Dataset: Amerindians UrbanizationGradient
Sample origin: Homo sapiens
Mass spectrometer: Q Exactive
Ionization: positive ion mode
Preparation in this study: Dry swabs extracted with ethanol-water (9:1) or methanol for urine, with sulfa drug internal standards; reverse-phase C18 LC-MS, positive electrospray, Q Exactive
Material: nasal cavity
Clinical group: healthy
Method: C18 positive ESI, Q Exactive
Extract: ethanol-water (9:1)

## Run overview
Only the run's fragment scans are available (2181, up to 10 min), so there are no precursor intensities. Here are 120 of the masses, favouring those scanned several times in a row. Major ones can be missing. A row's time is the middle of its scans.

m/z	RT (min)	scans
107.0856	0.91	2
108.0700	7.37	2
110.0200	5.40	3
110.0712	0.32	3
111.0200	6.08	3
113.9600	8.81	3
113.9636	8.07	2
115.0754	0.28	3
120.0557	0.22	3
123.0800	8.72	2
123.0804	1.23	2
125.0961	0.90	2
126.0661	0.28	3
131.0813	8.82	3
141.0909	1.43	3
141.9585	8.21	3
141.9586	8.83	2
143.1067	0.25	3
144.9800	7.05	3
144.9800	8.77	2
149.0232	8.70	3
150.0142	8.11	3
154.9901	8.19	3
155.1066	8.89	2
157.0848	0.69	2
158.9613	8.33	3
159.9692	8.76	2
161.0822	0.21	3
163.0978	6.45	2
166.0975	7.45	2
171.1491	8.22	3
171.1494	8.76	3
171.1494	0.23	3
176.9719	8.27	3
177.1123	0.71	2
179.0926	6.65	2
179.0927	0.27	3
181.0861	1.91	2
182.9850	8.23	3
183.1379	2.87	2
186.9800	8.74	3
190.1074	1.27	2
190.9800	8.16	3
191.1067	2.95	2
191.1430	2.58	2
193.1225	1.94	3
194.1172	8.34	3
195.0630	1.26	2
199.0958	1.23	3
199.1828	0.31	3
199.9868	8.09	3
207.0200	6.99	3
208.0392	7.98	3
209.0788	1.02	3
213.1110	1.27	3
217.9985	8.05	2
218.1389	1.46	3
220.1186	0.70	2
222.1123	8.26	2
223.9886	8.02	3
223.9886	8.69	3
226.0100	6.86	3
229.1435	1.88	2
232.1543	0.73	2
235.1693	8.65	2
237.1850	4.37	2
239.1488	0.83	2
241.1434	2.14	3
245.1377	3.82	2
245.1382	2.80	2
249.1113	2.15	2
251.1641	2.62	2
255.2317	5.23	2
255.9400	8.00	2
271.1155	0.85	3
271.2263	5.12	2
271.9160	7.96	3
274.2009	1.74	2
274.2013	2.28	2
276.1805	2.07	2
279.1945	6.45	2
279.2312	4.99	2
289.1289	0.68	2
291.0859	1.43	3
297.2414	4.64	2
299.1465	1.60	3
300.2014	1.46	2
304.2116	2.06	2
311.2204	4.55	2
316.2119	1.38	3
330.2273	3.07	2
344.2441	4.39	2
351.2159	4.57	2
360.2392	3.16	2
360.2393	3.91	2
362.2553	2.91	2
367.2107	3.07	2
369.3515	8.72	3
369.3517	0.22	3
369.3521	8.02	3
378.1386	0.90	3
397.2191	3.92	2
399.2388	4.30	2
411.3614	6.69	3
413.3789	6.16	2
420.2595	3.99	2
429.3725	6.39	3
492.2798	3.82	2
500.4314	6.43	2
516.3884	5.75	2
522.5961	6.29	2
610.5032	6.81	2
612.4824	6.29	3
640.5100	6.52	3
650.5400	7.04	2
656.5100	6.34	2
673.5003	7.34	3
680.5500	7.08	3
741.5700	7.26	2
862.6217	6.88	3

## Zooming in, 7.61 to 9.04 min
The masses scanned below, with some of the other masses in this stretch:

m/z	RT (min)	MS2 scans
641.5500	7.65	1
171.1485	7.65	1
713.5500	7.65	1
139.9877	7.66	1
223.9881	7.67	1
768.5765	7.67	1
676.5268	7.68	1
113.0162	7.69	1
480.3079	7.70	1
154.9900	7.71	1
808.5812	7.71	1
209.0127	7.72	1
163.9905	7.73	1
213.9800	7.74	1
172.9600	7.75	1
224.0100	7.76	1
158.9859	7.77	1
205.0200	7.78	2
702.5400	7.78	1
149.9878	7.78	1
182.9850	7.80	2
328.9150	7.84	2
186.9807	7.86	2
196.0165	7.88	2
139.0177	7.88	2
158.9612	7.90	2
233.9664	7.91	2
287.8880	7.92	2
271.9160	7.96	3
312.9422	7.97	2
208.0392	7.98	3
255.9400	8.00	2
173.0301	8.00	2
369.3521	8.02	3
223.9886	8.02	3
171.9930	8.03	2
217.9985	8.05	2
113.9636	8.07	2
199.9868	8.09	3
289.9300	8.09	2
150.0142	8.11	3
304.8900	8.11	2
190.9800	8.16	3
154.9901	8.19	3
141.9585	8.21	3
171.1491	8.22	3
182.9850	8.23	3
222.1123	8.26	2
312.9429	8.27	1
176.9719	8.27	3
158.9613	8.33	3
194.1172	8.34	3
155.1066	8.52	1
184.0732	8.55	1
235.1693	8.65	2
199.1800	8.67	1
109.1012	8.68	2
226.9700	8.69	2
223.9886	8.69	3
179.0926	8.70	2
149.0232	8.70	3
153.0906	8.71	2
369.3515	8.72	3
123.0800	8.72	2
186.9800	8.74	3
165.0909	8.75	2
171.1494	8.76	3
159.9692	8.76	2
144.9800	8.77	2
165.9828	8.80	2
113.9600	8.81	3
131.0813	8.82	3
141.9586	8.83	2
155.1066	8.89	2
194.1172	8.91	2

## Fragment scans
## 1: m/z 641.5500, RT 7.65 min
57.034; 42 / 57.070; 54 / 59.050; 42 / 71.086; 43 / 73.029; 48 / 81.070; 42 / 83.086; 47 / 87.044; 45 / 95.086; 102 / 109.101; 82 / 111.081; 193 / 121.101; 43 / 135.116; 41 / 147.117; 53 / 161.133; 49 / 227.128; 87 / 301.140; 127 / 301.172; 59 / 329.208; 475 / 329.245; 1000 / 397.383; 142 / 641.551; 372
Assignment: Ion formula probably C42H73O4+. Another ion of the same compound would help confirm this.

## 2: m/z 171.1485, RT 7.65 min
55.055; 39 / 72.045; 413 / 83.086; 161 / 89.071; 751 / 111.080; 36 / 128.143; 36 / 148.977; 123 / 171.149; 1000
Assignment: Likely formula C9H18N2O ([M+H]+, ion C9H19N2O+).
Peaks: 171.149 = precursor; 128.143 = C8H18N+; 111.080 = C7H11O+; 89.071 = C3H9N2O+; 83.086 = C6H11+; 72.045 = C3H6NO+; 55.055 = C4H7+
Possible structures for C9H18N2O [M+H]+ (probability): 3-Cyclohexyl-1,1-dimethylurea, CN(C)C(=O)NC1CCCCC1 (0.28); something else (0.72)

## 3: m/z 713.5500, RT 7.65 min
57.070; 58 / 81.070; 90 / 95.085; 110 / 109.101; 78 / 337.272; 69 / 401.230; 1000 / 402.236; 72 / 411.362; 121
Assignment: Ion formula probably C41H78O7P+. Much of the strong signal is not assigned to this ion.

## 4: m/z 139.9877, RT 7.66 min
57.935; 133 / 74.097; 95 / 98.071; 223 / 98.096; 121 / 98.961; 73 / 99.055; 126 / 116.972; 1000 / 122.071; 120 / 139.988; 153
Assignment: Reads as nickel adduct ion (NiC4H6N2+).

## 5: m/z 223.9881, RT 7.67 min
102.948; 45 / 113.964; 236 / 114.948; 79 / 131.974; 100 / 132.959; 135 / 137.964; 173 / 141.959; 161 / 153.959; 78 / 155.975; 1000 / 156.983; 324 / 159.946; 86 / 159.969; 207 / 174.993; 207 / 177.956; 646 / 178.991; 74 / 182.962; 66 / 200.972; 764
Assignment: Reads as inorganic or metal-containing ion.

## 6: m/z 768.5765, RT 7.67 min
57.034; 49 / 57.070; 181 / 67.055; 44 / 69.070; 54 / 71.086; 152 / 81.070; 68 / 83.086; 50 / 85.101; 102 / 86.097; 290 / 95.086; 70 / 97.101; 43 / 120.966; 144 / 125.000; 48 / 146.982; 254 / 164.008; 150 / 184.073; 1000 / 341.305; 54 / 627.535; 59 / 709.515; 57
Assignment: Low-mass fragments fit 95.086 C7H11+, 86.097 C5H12N+, 85.101 C6H13+, 81.070 C6H9+, 71.086 C5H11+, 69.070 C5H9+, 57.070 C4H9+.

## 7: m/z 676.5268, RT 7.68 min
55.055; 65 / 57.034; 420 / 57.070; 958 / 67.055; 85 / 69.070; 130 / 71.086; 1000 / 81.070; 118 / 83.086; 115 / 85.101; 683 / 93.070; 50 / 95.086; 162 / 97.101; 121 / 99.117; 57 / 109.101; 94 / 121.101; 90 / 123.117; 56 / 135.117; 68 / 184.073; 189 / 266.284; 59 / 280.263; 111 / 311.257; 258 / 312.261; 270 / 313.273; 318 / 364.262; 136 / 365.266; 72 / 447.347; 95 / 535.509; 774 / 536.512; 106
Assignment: Ion formula probably C37H75NO7P+. Class: Glycerophospholipids.
Peaks: 535.509 = C35H67O3+; 365.266 = C22H37O4+; 313.273 = C19H37O3+; 311.257 = C19H35O3+; 280.263 = C18H34NO+; 266.284 = C18H36N+; 184.073 = C5H15NO4P+; 135.117 = C10H15+; 123.117 = C9H15+; 109.101 = C8H13+; 99.117 = C7H15+; 97.101 = C7H13+; 95.086 = C7H11+; 93.070 = C7H9+; 85.101 = C6H13+; 83.086 = C6H11+; 81.070 = C6H9+; 71.086 = C5H11+; 69.070 = C5H9+; 67.055 = C5H7+; 57.070 = C4H9+; 57.034 = C3H5O+; 55.055 = C4H7+

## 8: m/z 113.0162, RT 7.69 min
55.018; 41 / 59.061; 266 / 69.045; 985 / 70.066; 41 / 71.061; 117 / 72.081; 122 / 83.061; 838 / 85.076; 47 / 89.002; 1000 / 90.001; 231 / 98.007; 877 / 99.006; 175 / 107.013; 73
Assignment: Not annotated.

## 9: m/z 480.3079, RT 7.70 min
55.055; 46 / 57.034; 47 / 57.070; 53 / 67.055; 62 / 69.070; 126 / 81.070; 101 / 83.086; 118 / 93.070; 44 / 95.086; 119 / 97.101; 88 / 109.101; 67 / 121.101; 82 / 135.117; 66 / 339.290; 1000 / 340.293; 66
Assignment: [M+H]+ of LPE 18:1, C23H46NO7P (rule-based lipid annotation).
Peaks: 339.290 = C21H39O3+; 135.117 = C10H15+; 109.101 = C8H13+; 97.101 = C7H13+; 95.086 = C7H11+; 93.070 = C7H9+; 83.086 = C6H11+; 81.070 = C6H9+; 69.070 = C5H9+; 67.055 = C5H7+; 57.070 = C4H9+; 57.034 = C3H5O+; 55.055 = C4H7+

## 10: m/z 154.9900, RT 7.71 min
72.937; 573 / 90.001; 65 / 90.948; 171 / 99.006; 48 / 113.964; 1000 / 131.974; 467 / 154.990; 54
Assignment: Reads as inorganic or metal-containing ion.

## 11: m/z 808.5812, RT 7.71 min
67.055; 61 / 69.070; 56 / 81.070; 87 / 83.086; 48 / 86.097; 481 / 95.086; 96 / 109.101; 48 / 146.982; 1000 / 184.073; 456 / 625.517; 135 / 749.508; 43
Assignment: Ion formula probably C44H84NNaO8P+.
Peaks: 749.508 = C41H75NaO8P+; 146.982 = C2H5NaO4P+; 109.101 = C8H13+; 95.086 = C7H11+; 86.097 = C5H12N+; 83.086 = C6H11+; 81.070 = C6H9+; 69.070 = C5H9+; 67.055 = C5H7+

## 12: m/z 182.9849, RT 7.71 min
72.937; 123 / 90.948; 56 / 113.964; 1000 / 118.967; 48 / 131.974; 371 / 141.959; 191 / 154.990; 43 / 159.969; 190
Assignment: Reads as inorganic or metal-containing ion.

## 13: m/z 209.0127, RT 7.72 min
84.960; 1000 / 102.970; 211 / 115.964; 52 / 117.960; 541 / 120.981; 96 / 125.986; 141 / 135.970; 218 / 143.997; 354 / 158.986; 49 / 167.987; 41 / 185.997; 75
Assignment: Reads as inorganic or metal-containing ion.

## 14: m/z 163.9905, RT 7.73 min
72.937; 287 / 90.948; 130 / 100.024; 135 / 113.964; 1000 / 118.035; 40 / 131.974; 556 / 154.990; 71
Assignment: Reads as inorganic or metal-containing ion.

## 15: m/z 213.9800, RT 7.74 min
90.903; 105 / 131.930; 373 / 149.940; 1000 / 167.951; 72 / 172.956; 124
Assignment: Reads as inorganic or metal-containing ion.

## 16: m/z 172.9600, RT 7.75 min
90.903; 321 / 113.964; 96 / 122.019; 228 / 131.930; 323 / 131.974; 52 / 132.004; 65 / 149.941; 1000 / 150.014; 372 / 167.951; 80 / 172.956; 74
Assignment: Reads as inorganic or metal-containing ion.

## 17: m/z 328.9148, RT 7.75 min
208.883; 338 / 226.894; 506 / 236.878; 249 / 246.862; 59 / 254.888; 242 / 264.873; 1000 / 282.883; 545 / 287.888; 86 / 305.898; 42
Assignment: Reads as inorganic or metal-containing ion.

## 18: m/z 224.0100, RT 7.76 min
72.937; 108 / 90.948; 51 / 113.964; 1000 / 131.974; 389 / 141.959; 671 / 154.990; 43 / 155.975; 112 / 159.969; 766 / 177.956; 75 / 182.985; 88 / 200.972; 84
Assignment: Reads as inorganic or metal-containing ion.

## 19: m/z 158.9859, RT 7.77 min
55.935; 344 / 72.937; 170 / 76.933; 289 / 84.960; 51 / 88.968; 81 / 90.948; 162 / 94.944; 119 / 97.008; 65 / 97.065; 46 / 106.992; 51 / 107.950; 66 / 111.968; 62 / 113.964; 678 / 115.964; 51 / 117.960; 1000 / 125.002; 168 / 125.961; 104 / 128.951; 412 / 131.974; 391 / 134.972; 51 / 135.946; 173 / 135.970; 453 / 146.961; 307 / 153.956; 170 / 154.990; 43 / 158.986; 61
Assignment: Reads as inorganic or metal-containing ion.

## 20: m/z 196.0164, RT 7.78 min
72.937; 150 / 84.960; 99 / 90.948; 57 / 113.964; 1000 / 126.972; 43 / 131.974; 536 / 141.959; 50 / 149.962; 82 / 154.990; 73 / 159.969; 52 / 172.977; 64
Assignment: Reads as inorganic or metal-containing ion.

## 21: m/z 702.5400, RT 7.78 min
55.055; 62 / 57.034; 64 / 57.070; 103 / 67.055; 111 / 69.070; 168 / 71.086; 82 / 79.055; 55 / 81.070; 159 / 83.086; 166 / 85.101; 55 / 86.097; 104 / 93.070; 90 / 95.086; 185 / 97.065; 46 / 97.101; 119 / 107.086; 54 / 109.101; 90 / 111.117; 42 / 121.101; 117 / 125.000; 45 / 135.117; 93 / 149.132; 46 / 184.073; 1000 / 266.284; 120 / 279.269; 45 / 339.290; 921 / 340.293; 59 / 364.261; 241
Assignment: The ion is C39H77NO7P+.
Peaks: 339.290 = C21H39O3+; 279.269 = C19H35O+; 266.284 = C18H36N+; 184.073 = C5H15NO4P+; 149.132 = C11H17+; 135.117 = C10H15+; 125.000 = C2H6O4P+; 111.117 = C8H15+; 109.101 = C8H13+; 107.086 = C8H11+; 97.101 = C7H13+; 97.065 = C6H9O+; 95.086 = C7H11+; 93.070 = C7H9+; 86.097 = C5H12N+; 85.101 = C6H13+; 83.086 = C6H11+; 81.070 = C6H9+; 79.055 = C6H7+; 71.086 = C5H11+; 69.070 = C5H9+; 67.055 = C5H7+; 57.070 = C4H9+; 57.034 = C3H5O+; 55.055 = C4H7+

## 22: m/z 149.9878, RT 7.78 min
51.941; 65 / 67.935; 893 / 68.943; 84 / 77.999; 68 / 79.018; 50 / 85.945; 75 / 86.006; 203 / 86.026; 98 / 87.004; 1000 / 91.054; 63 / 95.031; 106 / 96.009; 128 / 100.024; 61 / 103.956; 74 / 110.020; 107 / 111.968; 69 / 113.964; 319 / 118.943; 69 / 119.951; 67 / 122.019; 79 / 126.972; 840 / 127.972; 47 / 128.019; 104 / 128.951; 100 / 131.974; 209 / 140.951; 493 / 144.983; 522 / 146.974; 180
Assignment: Reads as inorganic or metal-containing ion.

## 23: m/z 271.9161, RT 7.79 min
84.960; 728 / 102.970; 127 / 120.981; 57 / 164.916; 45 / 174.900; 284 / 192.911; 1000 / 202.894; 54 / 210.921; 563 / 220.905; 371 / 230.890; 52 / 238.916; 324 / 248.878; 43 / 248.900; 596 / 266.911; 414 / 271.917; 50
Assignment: Reads as inorganic or metal-containing ion.

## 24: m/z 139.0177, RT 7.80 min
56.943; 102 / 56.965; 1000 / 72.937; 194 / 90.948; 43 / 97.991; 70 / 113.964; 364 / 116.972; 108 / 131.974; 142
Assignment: Reads as inorganic or metal-containing ion.

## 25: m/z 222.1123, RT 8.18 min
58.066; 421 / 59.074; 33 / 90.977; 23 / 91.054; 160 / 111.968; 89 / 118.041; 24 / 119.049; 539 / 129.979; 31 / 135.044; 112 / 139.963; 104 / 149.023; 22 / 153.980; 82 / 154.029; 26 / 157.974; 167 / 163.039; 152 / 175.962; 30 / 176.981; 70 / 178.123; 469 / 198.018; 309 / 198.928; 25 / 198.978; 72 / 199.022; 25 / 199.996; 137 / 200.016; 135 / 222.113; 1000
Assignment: The ion is C12H16NO3+.
Peaks: 222.113 = precursor; 178.123 = C11H16NO+; 163.039 = C9H7O3+; 149.023 = C8H5O3+; 135.044 = C8H7O2+; 119.049 = C8H7O+; 91.054 = C7H7+; 58.066 = C3H8N+
Possible structures for C12H16NO3 [M]+ (probability): C[N+](C)(C)CC(=O)c1ccc(C(=O)O)cc1 (in silico) (0.10); C[N+](C)(C)C(C(=O)O)C(=O)c1ccccc1 (in silico) (0.10); something else (0.80)

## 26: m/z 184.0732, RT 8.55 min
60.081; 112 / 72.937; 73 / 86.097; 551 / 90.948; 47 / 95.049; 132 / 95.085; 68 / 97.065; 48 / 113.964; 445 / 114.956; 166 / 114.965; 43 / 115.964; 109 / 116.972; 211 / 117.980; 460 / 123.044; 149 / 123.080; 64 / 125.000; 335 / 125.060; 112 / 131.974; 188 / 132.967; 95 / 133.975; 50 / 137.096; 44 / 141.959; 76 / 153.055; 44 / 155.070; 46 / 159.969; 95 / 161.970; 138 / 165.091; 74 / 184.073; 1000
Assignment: The ion is C5H15NO4P+. May be an in-source fragment.

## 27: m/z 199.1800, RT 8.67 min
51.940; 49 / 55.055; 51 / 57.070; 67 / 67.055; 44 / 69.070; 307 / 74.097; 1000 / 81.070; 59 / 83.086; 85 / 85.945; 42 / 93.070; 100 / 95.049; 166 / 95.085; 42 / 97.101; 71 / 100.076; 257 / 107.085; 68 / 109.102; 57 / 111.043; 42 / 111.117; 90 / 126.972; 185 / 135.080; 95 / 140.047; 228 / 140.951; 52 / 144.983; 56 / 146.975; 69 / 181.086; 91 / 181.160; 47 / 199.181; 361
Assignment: Ion formula probably C11H23N2O+.
Peaks: 199.181 = precursor; 111.117 = C8H15+; 109.102 = C8H13+; 107.085 = C8H11+; 100.076 = C5H10NO+; 97.101 = C7H13+; 95.085 = C7H11+; 95.049 = C6H7O+; 93.070 = C7H9+; 83.086 = C6H11+; 81.070 = C6H9+; 74.097 = C4H12N+; 69.070 = C5H9+; 67.055 = C5H7+; 57.070 = C4H9+; 55.055 = C4H7+

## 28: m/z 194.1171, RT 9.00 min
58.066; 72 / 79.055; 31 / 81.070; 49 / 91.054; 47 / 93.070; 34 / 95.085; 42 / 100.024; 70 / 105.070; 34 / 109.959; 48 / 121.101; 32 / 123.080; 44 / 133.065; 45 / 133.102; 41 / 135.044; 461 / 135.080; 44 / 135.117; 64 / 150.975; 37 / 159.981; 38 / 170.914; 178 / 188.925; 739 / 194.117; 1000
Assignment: The ion is C11H16NO2+.

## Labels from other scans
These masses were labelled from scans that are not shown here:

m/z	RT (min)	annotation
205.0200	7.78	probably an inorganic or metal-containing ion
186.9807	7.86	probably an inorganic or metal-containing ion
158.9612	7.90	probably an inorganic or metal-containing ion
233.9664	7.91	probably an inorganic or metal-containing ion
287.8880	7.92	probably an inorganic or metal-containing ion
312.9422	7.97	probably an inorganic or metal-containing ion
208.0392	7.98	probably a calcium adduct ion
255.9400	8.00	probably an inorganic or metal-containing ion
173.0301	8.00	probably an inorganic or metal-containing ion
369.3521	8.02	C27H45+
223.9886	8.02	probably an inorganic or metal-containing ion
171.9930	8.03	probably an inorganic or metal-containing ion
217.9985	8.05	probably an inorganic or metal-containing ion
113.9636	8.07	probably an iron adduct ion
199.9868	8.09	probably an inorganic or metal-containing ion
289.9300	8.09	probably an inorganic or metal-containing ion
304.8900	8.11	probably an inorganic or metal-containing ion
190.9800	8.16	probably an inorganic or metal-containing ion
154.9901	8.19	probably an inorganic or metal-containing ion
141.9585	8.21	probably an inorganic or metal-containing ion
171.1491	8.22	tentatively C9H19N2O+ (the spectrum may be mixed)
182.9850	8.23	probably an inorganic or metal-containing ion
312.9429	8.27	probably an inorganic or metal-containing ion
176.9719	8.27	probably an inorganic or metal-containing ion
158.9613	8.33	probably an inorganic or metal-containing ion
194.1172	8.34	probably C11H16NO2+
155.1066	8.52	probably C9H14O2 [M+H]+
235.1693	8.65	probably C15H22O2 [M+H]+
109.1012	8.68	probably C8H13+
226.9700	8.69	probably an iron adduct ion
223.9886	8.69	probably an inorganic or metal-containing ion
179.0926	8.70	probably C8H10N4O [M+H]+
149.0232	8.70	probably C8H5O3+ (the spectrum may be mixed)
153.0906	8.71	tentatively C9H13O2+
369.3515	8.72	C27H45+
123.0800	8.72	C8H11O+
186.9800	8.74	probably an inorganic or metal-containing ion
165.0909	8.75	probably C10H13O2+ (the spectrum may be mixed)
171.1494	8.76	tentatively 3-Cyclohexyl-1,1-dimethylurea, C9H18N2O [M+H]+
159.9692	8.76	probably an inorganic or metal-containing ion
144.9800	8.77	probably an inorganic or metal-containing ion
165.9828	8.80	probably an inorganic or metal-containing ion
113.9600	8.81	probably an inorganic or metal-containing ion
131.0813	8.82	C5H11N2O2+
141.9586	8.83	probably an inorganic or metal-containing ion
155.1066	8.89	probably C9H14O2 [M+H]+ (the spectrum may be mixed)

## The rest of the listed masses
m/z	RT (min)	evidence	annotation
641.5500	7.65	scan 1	tentatively C42H73O4+
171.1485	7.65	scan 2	probably C9H18N2O [M+H]+
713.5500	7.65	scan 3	tentatively C41H78O7P+ (the spectrum may be mixed)
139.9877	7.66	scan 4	probably a nickel adduct ion
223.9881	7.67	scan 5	probably an inorganic or metal-containing ion
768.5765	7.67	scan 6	not assigned
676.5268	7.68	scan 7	tentatively C37H75NO7P+
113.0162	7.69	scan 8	not assigned
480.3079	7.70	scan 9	LPE 18:1, C23H46NO7P [M+H]+
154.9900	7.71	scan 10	probably an inorganic or metal-containing ion
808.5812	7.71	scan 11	tentatively C44H84NNaO8P+
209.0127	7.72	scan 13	probably an inorganic or metal-containing ion
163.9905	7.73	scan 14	probably an inorganic or metal-containing ion
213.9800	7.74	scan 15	probably an inorganic or metal-containing ion
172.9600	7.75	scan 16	probably an inorganic or metal-containing ion
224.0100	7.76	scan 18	probably an inorganic or metal-containing ion
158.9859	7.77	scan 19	probably an inorganic or metal-containing ion
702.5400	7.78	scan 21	C39H77NO7P+
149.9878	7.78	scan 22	probably an inorganic or metal-containing ion
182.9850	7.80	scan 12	probably an inorganic or metal-containing ion
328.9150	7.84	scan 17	probably an inorganic or metal-containing ion
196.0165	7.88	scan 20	probably an inorganic or metal-containing ion
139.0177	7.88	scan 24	probably an inorganic or metal-containing ion
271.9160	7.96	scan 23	probably an inorganic or metal-containing ion
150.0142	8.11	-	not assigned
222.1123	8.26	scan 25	C12H16NO3+
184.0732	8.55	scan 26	probably C5H15NO4P+
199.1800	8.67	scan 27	tentatively C11H23N2O+
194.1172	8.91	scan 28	probably C11H16NO2+